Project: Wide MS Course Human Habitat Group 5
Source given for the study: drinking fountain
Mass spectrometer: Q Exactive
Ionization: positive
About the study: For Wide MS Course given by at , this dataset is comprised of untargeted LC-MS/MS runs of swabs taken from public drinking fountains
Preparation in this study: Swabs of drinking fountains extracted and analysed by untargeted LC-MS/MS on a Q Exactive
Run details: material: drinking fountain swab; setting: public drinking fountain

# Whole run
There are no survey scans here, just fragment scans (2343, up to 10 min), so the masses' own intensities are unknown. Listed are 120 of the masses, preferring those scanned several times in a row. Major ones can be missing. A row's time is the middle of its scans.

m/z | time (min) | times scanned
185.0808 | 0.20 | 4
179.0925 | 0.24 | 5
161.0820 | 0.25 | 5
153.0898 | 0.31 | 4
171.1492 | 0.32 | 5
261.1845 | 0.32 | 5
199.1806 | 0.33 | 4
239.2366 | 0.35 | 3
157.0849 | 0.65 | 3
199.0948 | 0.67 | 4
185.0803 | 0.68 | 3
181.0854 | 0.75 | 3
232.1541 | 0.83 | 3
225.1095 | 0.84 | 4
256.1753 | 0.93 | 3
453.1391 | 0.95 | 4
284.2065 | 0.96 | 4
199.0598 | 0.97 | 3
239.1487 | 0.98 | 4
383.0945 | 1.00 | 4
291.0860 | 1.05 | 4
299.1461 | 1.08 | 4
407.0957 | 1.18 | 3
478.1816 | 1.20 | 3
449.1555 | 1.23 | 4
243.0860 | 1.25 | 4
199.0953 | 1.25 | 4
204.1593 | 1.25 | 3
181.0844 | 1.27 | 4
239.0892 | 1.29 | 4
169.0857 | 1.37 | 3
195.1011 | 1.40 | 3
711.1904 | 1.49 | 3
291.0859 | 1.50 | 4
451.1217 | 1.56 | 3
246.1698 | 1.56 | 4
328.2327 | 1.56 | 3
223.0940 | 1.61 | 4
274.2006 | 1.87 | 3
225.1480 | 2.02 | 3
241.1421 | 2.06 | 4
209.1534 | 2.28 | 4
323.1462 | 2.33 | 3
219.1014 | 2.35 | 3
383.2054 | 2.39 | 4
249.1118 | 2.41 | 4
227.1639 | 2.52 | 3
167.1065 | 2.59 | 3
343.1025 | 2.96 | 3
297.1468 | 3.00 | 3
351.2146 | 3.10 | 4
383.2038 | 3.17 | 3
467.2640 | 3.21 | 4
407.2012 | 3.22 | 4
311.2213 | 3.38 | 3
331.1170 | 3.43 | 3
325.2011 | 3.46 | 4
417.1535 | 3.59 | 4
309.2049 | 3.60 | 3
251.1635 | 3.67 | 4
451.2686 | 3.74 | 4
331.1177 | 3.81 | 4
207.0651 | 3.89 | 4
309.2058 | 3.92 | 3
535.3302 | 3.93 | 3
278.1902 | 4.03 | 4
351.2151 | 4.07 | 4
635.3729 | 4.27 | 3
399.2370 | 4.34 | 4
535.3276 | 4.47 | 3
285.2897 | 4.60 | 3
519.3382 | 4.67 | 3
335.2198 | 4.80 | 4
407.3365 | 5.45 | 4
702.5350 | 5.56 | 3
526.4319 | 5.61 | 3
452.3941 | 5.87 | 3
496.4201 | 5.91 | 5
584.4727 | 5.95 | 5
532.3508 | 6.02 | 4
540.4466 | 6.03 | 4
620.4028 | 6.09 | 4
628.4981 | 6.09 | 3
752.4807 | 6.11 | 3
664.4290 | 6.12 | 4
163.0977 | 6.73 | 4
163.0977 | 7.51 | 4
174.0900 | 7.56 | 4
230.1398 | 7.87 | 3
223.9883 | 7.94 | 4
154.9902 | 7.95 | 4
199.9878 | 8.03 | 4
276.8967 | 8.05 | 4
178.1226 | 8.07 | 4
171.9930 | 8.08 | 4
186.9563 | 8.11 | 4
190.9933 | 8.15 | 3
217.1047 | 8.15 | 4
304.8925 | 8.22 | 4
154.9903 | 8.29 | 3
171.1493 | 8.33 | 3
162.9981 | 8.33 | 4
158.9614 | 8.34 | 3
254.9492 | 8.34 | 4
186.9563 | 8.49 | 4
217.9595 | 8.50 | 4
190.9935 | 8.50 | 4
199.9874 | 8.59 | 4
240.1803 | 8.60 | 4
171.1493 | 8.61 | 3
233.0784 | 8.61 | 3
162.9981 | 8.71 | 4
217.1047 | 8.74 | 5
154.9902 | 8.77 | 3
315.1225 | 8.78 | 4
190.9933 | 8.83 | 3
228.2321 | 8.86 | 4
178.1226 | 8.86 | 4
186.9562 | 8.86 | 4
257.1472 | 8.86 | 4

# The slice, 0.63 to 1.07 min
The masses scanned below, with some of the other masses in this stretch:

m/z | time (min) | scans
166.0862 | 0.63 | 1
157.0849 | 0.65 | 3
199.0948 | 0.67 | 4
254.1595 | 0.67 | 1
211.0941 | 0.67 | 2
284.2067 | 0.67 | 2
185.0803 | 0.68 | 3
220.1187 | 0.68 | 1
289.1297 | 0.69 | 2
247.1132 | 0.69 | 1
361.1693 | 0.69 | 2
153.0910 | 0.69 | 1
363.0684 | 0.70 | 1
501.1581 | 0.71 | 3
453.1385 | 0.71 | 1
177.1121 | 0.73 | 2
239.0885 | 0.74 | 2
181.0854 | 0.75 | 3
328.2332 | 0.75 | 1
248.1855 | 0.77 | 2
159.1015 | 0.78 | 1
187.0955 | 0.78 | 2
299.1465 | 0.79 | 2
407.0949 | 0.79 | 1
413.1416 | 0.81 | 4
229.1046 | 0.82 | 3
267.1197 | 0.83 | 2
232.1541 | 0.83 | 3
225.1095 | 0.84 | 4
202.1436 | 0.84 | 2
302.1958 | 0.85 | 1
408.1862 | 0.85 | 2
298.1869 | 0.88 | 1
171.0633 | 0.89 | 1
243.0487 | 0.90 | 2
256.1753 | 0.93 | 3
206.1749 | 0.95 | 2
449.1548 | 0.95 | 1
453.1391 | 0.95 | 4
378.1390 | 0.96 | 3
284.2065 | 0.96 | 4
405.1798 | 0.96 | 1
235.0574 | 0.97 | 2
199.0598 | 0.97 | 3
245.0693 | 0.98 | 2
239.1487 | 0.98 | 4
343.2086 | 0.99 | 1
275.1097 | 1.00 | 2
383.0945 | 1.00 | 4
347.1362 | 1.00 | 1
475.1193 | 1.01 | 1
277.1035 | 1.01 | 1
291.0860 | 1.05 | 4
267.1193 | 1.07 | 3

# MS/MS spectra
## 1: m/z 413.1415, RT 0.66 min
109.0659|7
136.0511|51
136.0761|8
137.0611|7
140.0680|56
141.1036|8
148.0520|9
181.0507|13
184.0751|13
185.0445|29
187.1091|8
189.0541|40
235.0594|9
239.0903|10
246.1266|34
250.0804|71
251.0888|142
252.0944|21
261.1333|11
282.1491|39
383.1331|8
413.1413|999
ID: Ion C17H26NaO10+, likely [M+Na]+ of C17H26O10; structure open.
Peak assignments:
  413.1413 C17H26NaO10+ (precursor)
  261.1333 C12H21O6+
  251.0888 C11H16NaO5+
  250.0804 C11H15NaO5+•
  189.0541 C11H9O3+
  187.1091 C11H16NaO+
  185.0445 C8H9O5+
  136.0511 C8H8O2+•
Chance of each structure for C17H26O10 [M+Na]+:
  0.48 COc1cc(CC(O)CO)cc(OC)c1OC1OC(CO)C(O)C(O)C1O
  0.52 not listed

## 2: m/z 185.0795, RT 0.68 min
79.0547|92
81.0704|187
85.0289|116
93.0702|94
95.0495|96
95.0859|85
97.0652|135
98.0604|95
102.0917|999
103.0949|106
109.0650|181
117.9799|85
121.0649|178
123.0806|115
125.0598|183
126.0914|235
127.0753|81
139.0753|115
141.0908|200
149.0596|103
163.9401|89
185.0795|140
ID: Ion C9H13O4+, likely [M+H]+ of C9H12O4; structure open.
Peak assignments:
  185.0795 C9H13O4+ (precursor)
  149.0596 C9H9O2+ loss of 2 H2O
  141.0908 C8H13O2+ loss of CO2
  139.0753 C8H11O2+ loss of CH2O2
  127.0753 C7H11O2+ loss of C2H2O2
  125.0598 C7H9O2+ loss of C2H4O2
  121.0649 C8H9O+ loss of CH2O2 + H2O
  109.0650 C7H9O+ loss of C2H4O3
  97.0652 C6H9O+ loss of C3H4O3
  95.0859 C7H11+ loss of C2H2O4
  95.0495 C6H7O+ loss of C3H6O3
  93.0702 C7H9+ loss of C2H4O4
  85.0289 C4H5O2+
  81.0704 C6H9+
  79.0547 C6H7+
Chance of each structure for C9H12O4 [M+H]+:
  0.15 Vanylglycol, COc1cc(C(O)CO)ccc1O
  0.85 not listed

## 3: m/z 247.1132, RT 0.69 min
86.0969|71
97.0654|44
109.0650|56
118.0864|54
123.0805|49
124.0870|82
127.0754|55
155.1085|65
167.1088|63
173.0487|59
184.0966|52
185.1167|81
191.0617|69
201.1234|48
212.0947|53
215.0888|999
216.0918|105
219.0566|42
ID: Low-mass fragments fit 118.0864 C5H12NO2+, 109.0650 C7H9O+, 86.0969 C5H12N+.

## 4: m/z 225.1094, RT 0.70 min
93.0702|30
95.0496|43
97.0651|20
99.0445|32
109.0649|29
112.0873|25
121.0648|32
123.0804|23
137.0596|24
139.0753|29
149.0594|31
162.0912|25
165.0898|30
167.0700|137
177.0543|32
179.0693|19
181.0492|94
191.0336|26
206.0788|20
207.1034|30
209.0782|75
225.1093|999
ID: Ion C10H18NaO4+, likely [M+Na]+ of C10H18O4; structure open.

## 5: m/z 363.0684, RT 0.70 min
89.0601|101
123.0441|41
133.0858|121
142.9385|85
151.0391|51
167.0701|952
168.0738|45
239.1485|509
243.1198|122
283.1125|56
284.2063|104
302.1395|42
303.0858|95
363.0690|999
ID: Low-mass fragments fit 133.0858 C6H13O3+, 89.0601 C4H9O2+.

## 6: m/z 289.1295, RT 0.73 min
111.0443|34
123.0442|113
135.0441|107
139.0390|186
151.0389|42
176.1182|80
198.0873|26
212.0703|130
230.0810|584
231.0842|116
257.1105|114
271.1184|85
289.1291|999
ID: Ion C14H17N4O3+, likely [M+H]+ of C14H16N4O3; structure open.
Peak assignments:
  289.1291 C14H17N4O3+ (precursor)
  271.1184 C14H15N4O2+ loss of H2O
  230.0810 C13H12NO3+ loss of CH5N3
  212.0703 C13H10NO2+ loss of CH7N3O
  198.0873 C8H12N3O3+ loss of C6H5N
  176.1182 C10H14N3+
  151.0389 C8H7O3+
  139.0390 C7H7O3+
  135.0441 C8H7O2+
  123.0442 C7H7O2+
  111.0443 C6H7O2+

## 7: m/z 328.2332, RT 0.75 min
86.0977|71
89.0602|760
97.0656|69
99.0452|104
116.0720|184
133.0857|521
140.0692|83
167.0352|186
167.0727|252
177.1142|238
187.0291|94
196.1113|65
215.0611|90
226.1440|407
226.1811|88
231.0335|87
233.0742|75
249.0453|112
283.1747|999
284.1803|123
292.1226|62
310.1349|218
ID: Ion formula probably C14H34NO7+. Class: Organooxygen compounds. This scan alone may not settle the call.
Peak assignments:
  283.1747 C12H27O7+ loss of C2H7N
  226.1440 C12H20NO3+
  177.1142 C11H15NO+•
  133.0857 C6H13O3+
  97.0656 C6H9O+
  89.0602 C4H9O2+

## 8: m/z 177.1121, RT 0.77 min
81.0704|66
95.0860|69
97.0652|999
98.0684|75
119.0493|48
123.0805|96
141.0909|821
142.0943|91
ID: Composition C8H17O4+; not identified further.
Peak assignments:
  141.0909 C8H13O2+ loss of 2 H2O
  97.0652 C6H9O+
  95.0860 C7H11+
  81.0704 C6H9+

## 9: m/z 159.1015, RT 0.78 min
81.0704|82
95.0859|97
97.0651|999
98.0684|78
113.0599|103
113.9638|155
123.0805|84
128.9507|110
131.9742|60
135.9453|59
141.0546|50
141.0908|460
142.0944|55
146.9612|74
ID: Ion C8H15O3+, likely [M+H]+ of C8H14O3; structure open.
Peak assignments:
  141.0908 C8H13O2+ loss of H2O
  113.0599 C6H9O2+ loss of C2H6O
  97.0651 C6H9O+ loss of C2H6O2
  95.0859 C7H11+ loss of CH2O2 + H2O
  81.0704 C6H9+ loss of C2H6O3

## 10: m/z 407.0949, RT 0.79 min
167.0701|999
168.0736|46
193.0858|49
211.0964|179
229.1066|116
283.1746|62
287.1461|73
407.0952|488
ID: Candidate ion formulas, none certain: C13H28O8PS2+ 0.47.

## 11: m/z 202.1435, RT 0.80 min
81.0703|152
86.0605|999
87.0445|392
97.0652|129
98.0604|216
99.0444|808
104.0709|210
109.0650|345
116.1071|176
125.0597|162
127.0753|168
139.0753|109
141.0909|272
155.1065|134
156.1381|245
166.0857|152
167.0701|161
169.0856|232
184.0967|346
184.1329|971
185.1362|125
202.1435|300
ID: Ion C10H20NO3+, likely [M+H]+ of C10H19NO3; structure open.
Peak assignments:
  202.1435 C10H20NO3+ (precursor)
  184.1329 C10H18NO2+ loss of H2O
  156.1381 C9H18NO+ loss of CH2O2
  155.1065 C9H15O2+ loss of CH5NO
  141.0909 C8H13O2+ loss of C2H7NO
  139.0753 C8H11O2+
  127.0753 C7H11O2+ loss of C3H9NO
  125.0597 C7H9O2+
  116.1071 C6H14NO+ loss of C4H6O2
  109.0650 C7H9O+
  104.0709 C4H10NO2+ loss of C6H10O
  99.0444 C5H7O2+
  98.0604 C5H8NO+
  97.0652 C6H9O+
  87.0445 C4H7O2+
  86.0605 C4H8NO+
  81.0703 C6H9+

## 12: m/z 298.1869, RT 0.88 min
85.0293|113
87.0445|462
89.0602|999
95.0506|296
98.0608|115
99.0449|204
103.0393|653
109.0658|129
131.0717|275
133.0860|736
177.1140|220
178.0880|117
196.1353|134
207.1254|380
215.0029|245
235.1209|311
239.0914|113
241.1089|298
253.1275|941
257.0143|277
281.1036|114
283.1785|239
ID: Ion formula probably C12H28NO7+.
Peak assignments:
  253.1275 C10H21O7+ loss of C2H7N
  207.1254 C12H17NO2+•
  177.1140 C11H15NO+•
  133.0860 C6H13O3+
  109.0658 C7H9O+
  103.0393 C4H7O3+
  99.0449 C5H7O2+
  89.0602 C4H9O2+
  87.0445 C4H7O2+
  85.0293 C4H5O2+

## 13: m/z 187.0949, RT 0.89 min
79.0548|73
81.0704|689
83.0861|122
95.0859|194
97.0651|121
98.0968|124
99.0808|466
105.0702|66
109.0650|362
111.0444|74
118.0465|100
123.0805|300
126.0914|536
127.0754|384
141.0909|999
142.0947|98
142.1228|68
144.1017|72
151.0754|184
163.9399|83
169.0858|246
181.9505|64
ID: Low-mass fragments fit 141.0909 C8H13O2+, 127.0754 C7H11O2+, 126.0914 C7H12NO+, 111.0444 C6H7O2+, 109.0650 C7H9O+, 99.0808 C6H11O+, 97.0651 C6H9O+, 95.0859 C7H11+.

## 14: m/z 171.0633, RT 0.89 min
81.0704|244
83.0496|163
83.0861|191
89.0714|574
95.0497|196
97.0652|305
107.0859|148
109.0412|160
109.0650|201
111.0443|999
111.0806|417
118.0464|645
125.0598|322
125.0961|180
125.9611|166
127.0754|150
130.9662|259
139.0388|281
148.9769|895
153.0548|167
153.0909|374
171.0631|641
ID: Ion formula probably C6H12NaO4+. The call may need more than this one scan. Much of the strong signal is not assigned to this ion.

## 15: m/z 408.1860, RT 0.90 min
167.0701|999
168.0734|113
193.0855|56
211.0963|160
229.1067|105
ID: This mass peaks at the same time as that of scan 1, and together they fit one molecule, C17H26O10, as [M+Na]+ there and [M+NH4]+ here. Tentatively COc1cc(CC(O)CO)cc(OC)c1OC1OC(CO)C(O)C(O)C1O or a related isomer (C17H26O10, [M+NH4]+).
Peak assignments:
  229.1067 C11H17O5+
  211.0963 C11H15O4+
  193.0855 C11H13O3+
  167.0701 C9H11O3+

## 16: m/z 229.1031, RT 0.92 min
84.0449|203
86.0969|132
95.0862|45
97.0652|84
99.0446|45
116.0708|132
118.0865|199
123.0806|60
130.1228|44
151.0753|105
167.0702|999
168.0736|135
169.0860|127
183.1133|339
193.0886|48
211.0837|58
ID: No annotation.

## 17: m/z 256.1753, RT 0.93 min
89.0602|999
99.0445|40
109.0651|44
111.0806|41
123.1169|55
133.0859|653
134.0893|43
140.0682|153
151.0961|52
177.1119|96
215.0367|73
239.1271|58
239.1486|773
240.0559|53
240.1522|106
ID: Likely pentaethylene glycol, OCCOCCOCCOCCOCCO (C10H22O6, [M+NH4]+).
Peak assignments:
  239.1486 C10H23O6+ loss of NH3
  177.1119 C8H17O4+
  151.0961 C6H15O4+
  133.0859 C6H13O3+
  123.1169 C9H15+
  111.0806 C7H11O+
  109.0651 C7H9O+
  99.0445 C5H7O2+
  89.0602 C4H9O2+
Chance of each structure for C10H22O6 [M+NH4]+:
  0.80 pentaethylene glycol, OCCOCCOCCOCCOCCO
  0.20 not listed

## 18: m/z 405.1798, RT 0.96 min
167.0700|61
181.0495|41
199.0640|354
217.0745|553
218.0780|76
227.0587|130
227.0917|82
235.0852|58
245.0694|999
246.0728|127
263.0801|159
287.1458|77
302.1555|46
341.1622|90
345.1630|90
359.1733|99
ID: Candidate ion formulas, none certain: C16H29N4O6S+ 0.33.

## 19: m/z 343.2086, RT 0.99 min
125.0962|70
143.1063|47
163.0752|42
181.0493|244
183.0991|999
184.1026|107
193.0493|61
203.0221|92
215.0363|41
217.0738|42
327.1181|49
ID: Ion formula probably C16H32NaO6+.
Peak assignments:
  183.0991 C8H16NaO3+
  163.0752 C10H11O2+
  143.1063 C8H15O2+
  125.0962 C8H13O+

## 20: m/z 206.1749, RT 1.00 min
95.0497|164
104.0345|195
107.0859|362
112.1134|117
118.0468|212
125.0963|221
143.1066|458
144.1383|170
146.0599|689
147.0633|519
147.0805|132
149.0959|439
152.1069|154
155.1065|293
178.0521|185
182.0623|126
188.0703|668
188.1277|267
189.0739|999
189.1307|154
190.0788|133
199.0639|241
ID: Ion formula probably C10H24NO3+. Much of the strong signal is not assigned to this ion.

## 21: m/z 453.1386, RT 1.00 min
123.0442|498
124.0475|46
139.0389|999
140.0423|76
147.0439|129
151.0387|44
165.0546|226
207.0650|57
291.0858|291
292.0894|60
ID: Tentatively Catechin 7-O-glucopyranoside, OCC1OC(Oc2cc(O)c3c(c2)OC(c2ccc(O)c(O)c2)C(O)C3)C(O)C(O)C1O or a related isomer (C21H24O11, [M+H]+).
Peak assignments:
  291.0858 C15H15O6+
  207.0650 C11H11O4+
  165.0546 C9H9O3+
  151.0387 C8H7O3+
  147.0439 C9H7O2+
  139.0389 C7H7O3+
  123.0442 C7H7O2+

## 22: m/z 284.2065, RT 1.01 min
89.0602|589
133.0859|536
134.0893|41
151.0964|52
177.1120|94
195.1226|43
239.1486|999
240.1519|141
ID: [M+NH4]+ of C12H26O6; best candidate, uncertain: 3,6,9,12,15-Pentaoxaheptadecan-1-ol, CCOCCOCCOCCOCCOCCO.
Peak assignments:
  239.1486 C10H23O6+ loss of C2H7N
  195.1226 C8H19O5+ loss of C4H11NO
  151.0964 C6H15O4+
  133.0859 C6H13O3+
  89.0602 C4H9O2+
Chance of each structure for C12H26O6 [M+NH4]+:
  0.55 3,6,9,12,15-Pentaoxaheptadecan-1-ol, CCOCCOCCOCCOCCOCCO
  0.45 not listed

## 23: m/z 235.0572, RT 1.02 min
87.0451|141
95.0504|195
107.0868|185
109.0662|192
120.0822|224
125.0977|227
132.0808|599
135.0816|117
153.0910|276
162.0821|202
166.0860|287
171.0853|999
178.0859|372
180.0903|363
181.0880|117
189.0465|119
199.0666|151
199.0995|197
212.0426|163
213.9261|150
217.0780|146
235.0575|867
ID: No confident match or formula.

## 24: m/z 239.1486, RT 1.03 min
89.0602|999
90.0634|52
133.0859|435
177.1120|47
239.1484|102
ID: Appears at about the same time as scan 17, and together they fit one molecule, C10H22O6, as [M+NH4]+ there and [M+H]+ here. That would make the ion C10H23O6+.
Peak assignments:
  239.1484 C10H23O6+ (precursor)
  177.1120 C8H17O4+ loss of C2H6O2
  133.0859 C6H13O3+
  89.0602 C4H9O2+

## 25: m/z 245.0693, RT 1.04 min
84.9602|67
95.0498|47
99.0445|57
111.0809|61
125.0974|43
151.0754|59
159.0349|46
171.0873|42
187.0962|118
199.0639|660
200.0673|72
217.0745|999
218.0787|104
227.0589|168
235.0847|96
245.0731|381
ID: Likely metal adduct ion. This scan alone may not settle the call.

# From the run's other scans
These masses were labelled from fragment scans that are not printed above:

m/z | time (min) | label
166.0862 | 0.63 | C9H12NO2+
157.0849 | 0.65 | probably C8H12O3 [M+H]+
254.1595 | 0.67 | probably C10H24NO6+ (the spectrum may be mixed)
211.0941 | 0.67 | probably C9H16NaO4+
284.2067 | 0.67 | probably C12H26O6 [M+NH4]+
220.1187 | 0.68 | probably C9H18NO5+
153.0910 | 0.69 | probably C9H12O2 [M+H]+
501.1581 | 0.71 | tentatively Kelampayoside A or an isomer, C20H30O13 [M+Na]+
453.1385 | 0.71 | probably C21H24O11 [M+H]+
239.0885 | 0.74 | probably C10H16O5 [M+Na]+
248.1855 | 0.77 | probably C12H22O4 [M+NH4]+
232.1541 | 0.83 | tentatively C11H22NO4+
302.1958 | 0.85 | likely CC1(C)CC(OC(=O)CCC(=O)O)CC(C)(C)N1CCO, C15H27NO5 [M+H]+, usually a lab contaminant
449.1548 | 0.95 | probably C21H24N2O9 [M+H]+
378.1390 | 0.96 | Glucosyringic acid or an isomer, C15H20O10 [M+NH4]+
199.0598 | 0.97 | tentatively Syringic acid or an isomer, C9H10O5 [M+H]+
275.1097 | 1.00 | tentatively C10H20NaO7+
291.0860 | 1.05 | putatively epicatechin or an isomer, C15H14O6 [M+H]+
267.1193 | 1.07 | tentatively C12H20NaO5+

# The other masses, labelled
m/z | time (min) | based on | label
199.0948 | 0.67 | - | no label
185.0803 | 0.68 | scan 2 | probably C9H12O4 [M+H]+
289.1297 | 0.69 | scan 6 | probably C14H16N4O3 [M+H]+
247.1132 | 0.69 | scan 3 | no label
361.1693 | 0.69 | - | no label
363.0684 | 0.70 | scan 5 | no label
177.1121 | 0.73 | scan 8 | C8H17O4+
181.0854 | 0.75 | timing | probably [M+H-2H2O]+ of the molecule that gives 239.0885 (C10H16O5)
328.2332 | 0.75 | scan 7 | tentatively C14H34NO7+
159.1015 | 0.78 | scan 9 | probably C8H14O3 [M+H]+
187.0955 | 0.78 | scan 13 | no label
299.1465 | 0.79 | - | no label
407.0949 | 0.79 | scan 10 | no label
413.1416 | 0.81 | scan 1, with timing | probably [M+Na]+ of the molecule that gives 408.1862 (tentatively COc1cc(CC(O)CO)cc(OC)c1OC1OC(CO)C(O)C(O)C1O or an isomer)
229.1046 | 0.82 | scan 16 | no label
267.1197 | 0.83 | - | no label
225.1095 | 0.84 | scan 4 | probably C10H18O4 [M+Na]+
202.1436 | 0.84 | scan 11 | probably C10H19NO3 [M+H]+
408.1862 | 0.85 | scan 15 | tentatively COc1cc(CC(O)CO)cc(OC)c1OC1OC(CO)C(O)C(O)C1O or an isomer, C17H26O10 [M+NH4]+
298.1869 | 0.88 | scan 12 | tentatively C12H28NO7+
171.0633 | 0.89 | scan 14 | tentatively C6H12NaO4+ (the spectrum may be mixed)
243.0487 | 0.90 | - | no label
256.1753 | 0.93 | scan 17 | likely pentaethylene glycol, C10H22O6 [M+NH4]+, usually a lab contaminant
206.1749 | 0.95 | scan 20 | tentatively C10H24NO3+ (the spectrum may be mixed)
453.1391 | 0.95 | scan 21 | tentatively Catechin 7-O-glucopyranoside or an isomer, C21H24O11 [M+H]+
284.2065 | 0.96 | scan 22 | tentatively 3,6,9,12,15-Pentaoxaheptadecan-1-ol, C12H26O6 [M+NH4]+, usually a lab contaminant
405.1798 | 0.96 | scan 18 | no label
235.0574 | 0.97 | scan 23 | no label
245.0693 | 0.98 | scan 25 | probably a metal adduct ion
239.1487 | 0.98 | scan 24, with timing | probably [M+H]+ of the molecule that gives 256.1753 (likely pentaethylene glycol), usually a lab contaminant
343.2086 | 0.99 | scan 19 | tentatively C16H32NaO6+
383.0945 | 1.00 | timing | probably [M+Na]+ of the molecule that gives 378.1390 (Glucosyringic acid or an isomer)
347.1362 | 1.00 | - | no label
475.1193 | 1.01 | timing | probably [M+Na]+ of the molecule that gives 453.1391 (tentatively Catechin 7-O-glucopyranoside or an isomer)
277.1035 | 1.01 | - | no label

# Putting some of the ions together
- At 0.74 min, 2 masses probably come from one molecule, C10H16O5: 239.0885 [M+Na]+ and 181.0854 [M+H-2H2O]+.
- At 0.85 min, 2 masses probably come from one molecule, tentatively COc1cc(CC(O)CO)cc(OC)c1OC1OC(CO)C(O)C(O)C1O or an isomer (C17H26O10): 408.1862 [M+NH4]+ and 413.1416 [M+Na]+.
- At 0.93 min, 2 masses probably come from one molecule, likely pentaethylene glycol (C10H22O6), usually a lab contaminant: 256.1753 [M+NH4]+ and 239.1487 [M+H]+.
- At 0.95 min, 2 masses probably come from one molecule, tentatively Catechin 7-O-glucopyranoside or an isomer (C21H24O11): 453.1391 [M+H]+ and 475.1193 [M+Na]+.
- At 0.96 min, 2 masses probably come from one molecule, Glucosyringic acid or an isomer (C15H20O10): 378.1390 [M+NH4]+ and 383.0945 [M+Na]+.